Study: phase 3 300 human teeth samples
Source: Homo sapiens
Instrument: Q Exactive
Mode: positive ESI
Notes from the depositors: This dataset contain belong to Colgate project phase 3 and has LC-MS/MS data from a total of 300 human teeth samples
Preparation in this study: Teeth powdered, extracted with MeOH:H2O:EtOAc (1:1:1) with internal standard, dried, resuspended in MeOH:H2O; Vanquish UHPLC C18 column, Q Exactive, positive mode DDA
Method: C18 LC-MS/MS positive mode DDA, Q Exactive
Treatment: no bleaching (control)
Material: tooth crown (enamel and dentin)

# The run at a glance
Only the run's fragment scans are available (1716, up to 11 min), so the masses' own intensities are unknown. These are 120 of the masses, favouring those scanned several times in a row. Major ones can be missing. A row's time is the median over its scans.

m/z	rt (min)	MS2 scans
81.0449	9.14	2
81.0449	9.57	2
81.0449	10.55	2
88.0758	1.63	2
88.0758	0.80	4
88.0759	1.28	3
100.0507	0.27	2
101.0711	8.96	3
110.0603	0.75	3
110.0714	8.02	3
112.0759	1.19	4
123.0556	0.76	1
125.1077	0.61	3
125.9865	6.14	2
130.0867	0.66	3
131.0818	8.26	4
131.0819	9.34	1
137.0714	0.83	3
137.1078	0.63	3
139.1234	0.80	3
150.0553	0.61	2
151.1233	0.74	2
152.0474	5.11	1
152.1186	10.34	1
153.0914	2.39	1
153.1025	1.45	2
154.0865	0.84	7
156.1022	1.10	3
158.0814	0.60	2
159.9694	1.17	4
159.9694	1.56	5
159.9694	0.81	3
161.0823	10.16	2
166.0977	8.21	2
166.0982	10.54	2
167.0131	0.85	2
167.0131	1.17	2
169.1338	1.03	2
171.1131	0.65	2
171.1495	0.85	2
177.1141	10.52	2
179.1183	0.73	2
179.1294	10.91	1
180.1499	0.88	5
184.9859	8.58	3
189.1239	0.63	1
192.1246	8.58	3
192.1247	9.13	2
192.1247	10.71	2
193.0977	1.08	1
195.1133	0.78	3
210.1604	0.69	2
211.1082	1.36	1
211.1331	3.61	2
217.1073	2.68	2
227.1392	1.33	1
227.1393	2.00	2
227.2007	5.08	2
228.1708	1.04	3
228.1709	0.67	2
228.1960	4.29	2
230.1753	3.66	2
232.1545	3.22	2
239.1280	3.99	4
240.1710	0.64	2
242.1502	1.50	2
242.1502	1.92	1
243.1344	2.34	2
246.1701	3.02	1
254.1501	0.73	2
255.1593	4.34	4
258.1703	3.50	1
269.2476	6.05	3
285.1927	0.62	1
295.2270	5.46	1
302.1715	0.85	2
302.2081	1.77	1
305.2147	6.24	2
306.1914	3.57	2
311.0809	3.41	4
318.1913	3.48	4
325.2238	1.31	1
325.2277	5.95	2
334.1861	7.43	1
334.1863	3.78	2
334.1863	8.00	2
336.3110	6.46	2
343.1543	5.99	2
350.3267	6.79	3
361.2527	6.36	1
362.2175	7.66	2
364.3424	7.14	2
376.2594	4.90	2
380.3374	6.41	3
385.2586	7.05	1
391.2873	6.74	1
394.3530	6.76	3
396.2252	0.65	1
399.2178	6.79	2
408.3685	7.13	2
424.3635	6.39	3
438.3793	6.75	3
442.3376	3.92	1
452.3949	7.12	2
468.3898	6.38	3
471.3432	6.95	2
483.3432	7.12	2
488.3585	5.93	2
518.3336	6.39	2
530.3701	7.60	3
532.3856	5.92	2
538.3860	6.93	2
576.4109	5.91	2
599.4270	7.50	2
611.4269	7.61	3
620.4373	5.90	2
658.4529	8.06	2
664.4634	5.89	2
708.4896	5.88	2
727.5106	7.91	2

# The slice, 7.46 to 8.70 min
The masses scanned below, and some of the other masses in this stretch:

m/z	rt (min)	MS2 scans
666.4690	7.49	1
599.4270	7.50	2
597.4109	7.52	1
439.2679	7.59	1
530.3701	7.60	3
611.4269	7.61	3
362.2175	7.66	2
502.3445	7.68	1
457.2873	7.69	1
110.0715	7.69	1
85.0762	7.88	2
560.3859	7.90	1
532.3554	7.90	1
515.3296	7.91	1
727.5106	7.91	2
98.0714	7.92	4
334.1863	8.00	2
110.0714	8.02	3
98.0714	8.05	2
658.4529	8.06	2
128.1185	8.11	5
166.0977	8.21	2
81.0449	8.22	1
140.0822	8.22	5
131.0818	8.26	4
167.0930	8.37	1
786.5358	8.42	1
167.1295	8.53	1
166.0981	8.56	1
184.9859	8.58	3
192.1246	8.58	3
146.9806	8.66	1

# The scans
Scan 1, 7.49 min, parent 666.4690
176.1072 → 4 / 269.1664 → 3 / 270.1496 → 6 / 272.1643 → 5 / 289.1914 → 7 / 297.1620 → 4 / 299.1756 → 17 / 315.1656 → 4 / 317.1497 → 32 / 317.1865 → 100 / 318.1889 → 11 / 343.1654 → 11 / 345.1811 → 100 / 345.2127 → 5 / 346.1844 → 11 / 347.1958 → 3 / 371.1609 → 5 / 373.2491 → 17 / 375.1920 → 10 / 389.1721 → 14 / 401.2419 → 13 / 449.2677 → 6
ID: Tentative composition C36H64N3O8+. (p = 0.63).
Annotated peaks: 270.1496 C17H20NO2+; 272.1643 C17H22NO2+; 289.1914 C17H25N2O2+; 299.1756 C18H23N2O2+; 317.1497 C17H21N2O4+; 317.1865 C18H25N2O3+; 343.1654 C19H23N2O4+; 345.1811 C19H25N2O4+; 373.2491 C22H33N2O3+; 401.2419 C20H35NO7+•

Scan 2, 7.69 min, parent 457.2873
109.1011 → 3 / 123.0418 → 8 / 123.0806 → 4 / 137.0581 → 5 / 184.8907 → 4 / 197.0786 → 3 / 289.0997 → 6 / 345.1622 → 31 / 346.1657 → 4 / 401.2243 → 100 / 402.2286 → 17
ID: Tentative composition C28H42O3P+. (p = 0.71).
Annotated peaks: 289.0997 C16H18O3P+; 345.1622 C20H26O3P+; 401.2243 C24H34O3P+
Possible structures for C28H41O3P [M+H]+ (probability): CC(C)(C)c1cc(C(C)(C)C)c2op(O)oc3c(C(C)(C)C)cc(C(C)(C)C)cc3c2c1 0.27; other 0.73

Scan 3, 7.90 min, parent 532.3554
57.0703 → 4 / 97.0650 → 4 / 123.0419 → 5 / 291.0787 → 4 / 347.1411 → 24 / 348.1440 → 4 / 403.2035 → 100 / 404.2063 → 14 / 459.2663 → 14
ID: Tentative composition C31H51NO4P+. Another ion of the same compound would help confirm this. (p = 0.85).
Annotated peaks: 291.0787 C15H16O4P+; 347.1411 C19H24O4P+; 403.2035 C23H32O4P+; 459.2663 C27H40O4P+

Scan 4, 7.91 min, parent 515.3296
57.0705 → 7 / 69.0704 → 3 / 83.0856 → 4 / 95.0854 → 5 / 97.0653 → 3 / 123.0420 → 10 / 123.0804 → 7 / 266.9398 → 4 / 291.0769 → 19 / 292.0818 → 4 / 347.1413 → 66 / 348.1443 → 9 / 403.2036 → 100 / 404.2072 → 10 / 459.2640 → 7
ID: Ion C31H48O4P+, likely [M+H]+ of C31H47O4P; structure open. (p = 0.86).
Annotated peaks: 57.0705 C4H9+; 95.0854 C7H11+; 123.0804 C8H11O+; 347.1413 C19H24O4P+; 403.2036 C23H32O4P+
Possible structures for C31H47O4P [M+H]+ (probability): CC(=O)CP(=O)(Oc1ccc(C(C)(C)C)cc1C(C)(C)C)Oc1ccc(C(C)(C)C)cc1C(C)(C)C (in silico) 0.06; CC(C)(C)c1cc2c(c(C(C)(C)C)c1)OP(=O)(O)Oc1c(cc(C(C)(C)C)cc1C(C)(C)C)CCC2 0.06; other 0.88

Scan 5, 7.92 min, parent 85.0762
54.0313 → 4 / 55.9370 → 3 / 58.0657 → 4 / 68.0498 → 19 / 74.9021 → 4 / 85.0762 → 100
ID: Ion C4H9N2+, likely [M+H]+ of C4H8N2; structure open. (p = 0.92).
Annotated peaks: 58.0657 C3H8N+; 68.0498 C4H6N+; 85.0762 C4H9N2+ (precursor)
Possible structures for C4H8N2 [M+H]+ (probability): 2-(azirin-1-yl)ethanamine, NCCN1C=C1 (in silico) 0.10; buta-1,3-diene-2,3-diamine, C=C(N)C(=C)N 0.07; other 0.83

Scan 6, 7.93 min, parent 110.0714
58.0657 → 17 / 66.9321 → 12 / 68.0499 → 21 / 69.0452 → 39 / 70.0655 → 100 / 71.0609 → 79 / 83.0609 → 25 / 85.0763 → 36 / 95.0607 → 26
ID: Ion formula C5H8N3+; adduct and structure open. (p = 1.00).
Annotated peaks: 68.0499 C4H6N+; 69.0452 C3H5N2+; 70.0655 C4H8N+; 71.0609 C3H7N2+; 83.0609 C4H7N2+

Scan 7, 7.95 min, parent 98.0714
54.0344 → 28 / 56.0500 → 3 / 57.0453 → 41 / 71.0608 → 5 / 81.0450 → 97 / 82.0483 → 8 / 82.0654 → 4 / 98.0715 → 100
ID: Ion formula C4H8N3+; adduct and structure open. (p = 1.00).
Annotated peaks: 54.0344 C3H4N+; 57.0453 C2H5N2+; 71.0608 C3H7N2+; 81.0450 C4H5N2+; 98.0715 C4H8N3+ (precursor)

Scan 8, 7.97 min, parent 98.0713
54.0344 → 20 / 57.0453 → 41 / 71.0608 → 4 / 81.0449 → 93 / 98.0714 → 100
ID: Ion formula C4H8N3+; adduct and structure open. (p = 1.00).
Annotated peaks: 54.0344 C3H4N+; 57.0453 C2H5N2+; 81.0449 C4H5N2+; 98.0714 C4H8N3+ (precursor)

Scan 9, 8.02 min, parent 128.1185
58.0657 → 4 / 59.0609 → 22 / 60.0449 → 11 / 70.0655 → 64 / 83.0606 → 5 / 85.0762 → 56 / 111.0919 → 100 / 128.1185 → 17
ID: Ion formula C6H14N3+; adduct and structure open. (p = 1.00).
Annotated peaks: 59.0609 C2H7N2+; 70.0655 C4H8N+; 83.0606 C4H7N2+; 85.0762 C4H9N2+; 111.0919 C6H11N2+; 128.1185 C6H14N3+ (precursor)
Possible structures for C6H13N3 [M+H]+ (probability): 2-(2-methyl-4,5-dihydroimidazol-1-yl)ethanamine, CC1=NCCN1CCN 0.10; other 0.90

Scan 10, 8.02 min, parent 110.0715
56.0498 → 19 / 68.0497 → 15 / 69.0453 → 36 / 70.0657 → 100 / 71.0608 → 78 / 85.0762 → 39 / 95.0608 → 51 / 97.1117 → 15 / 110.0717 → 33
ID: Ion formula C5H8N3+; adduct and structure open. (p = 1.00).
Annotated peaks: 56.0498 C3H6N+; 68.0497 C4H6N+; 69.0453 C3H5N2+; 70.0657 C4H8N+; 71.0608 C3H7N2+; 110.0717 C5H8N3+ (precursor)

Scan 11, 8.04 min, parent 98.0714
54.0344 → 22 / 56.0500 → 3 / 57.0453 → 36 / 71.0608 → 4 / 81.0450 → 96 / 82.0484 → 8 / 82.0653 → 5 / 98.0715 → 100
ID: Ion formula C4H8N3+; adduct and structure open. (p = 1.00).
Annotated peaks: 54.0344 C3H4N+; 57.0453 C2H5N2+; 71.0608 C3H7N2+; 81.0450 C4H5N2+; 98.0715 C4H8N3+ (precursor)

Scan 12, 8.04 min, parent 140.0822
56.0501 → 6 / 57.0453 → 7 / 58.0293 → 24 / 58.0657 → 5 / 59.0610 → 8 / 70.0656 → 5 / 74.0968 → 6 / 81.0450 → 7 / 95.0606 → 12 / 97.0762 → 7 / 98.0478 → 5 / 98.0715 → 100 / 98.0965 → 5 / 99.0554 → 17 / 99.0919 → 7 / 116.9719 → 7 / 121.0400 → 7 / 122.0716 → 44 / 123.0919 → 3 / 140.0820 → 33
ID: Ion C6H10N3O+, likely [M+H]+ of C6H9N3O; structure open. (p = 0.96). Class: Organonitrogen compounds.
Annotated peaks: 56.0501 C3H6N+; 57.0453 C2H5N2+; 58.0293 C2H4NO+; 58.0657 C3H8N+; 59.0610 C2H7N2+; 70.0656 C4H8N+; 81.0450 C4H5N2+; 95.0606 C5H7N2+; 97.0762 C5H9N2+; 98.0715 C4H8N3+; 99.0554 C4H7N2O+; 122.0716 C6H8N3+; 140.0820 C6H10N3O+ (precursor)

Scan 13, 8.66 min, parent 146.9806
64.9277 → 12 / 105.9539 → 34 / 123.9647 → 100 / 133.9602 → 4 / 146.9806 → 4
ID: Reads as magnesium adduct ion (MgC2H4N2O2Cl+). (p = 0.69)

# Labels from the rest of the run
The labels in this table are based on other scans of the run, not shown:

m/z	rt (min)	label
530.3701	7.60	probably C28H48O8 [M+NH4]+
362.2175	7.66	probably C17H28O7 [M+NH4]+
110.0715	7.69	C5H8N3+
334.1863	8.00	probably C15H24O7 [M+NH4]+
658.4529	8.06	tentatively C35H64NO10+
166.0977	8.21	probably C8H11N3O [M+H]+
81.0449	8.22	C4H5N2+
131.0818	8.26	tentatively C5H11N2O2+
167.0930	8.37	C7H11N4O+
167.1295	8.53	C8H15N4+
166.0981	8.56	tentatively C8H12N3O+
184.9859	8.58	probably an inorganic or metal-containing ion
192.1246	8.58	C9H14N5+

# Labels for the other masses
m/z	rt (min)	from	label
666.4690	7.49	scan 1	tentatively C36H64N3O8+
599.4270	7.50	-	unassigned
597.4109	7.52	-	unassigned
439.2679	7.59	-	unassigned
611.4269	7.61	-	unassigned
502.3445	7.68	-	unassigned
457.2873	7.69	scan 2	tentatively C28H42O3P+
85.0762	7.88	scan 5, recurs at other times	probably C4H8N2 [M+H]+ (perhaps background, or a peak's tail)
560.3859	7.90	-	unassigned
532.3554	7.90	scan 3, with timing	probably [M+NH4]+ of the molecule that gives 515.3296 (C31H47O4P)
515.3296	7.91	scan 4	probably C31H47O4P [M+H]+
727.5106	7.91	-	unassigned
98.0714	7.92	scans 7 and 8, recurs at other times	C4H8N3+ (perhaps background, or a peak's tail)
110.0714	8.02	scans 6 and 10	C5H8N3+
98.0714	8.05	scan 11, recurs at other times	C4H8N3+ (perhaps background, or a peak's tail)
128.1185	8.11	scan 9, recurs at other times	C6H14N3+ (perhaps background, or a peak's tail)
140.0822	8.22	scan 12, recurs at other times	probably C6H9N3O [M+H]+ (perhaps background, or a peak's tail)
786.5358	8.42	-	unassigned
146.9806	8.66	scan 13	probably a magnesium adduct ion

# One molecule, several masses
- At 7.91 min, 2 masses probably come from one molecule, C31H47O4P: 515.3296 [M+H]+ and 532.3554 [M+NH4]+.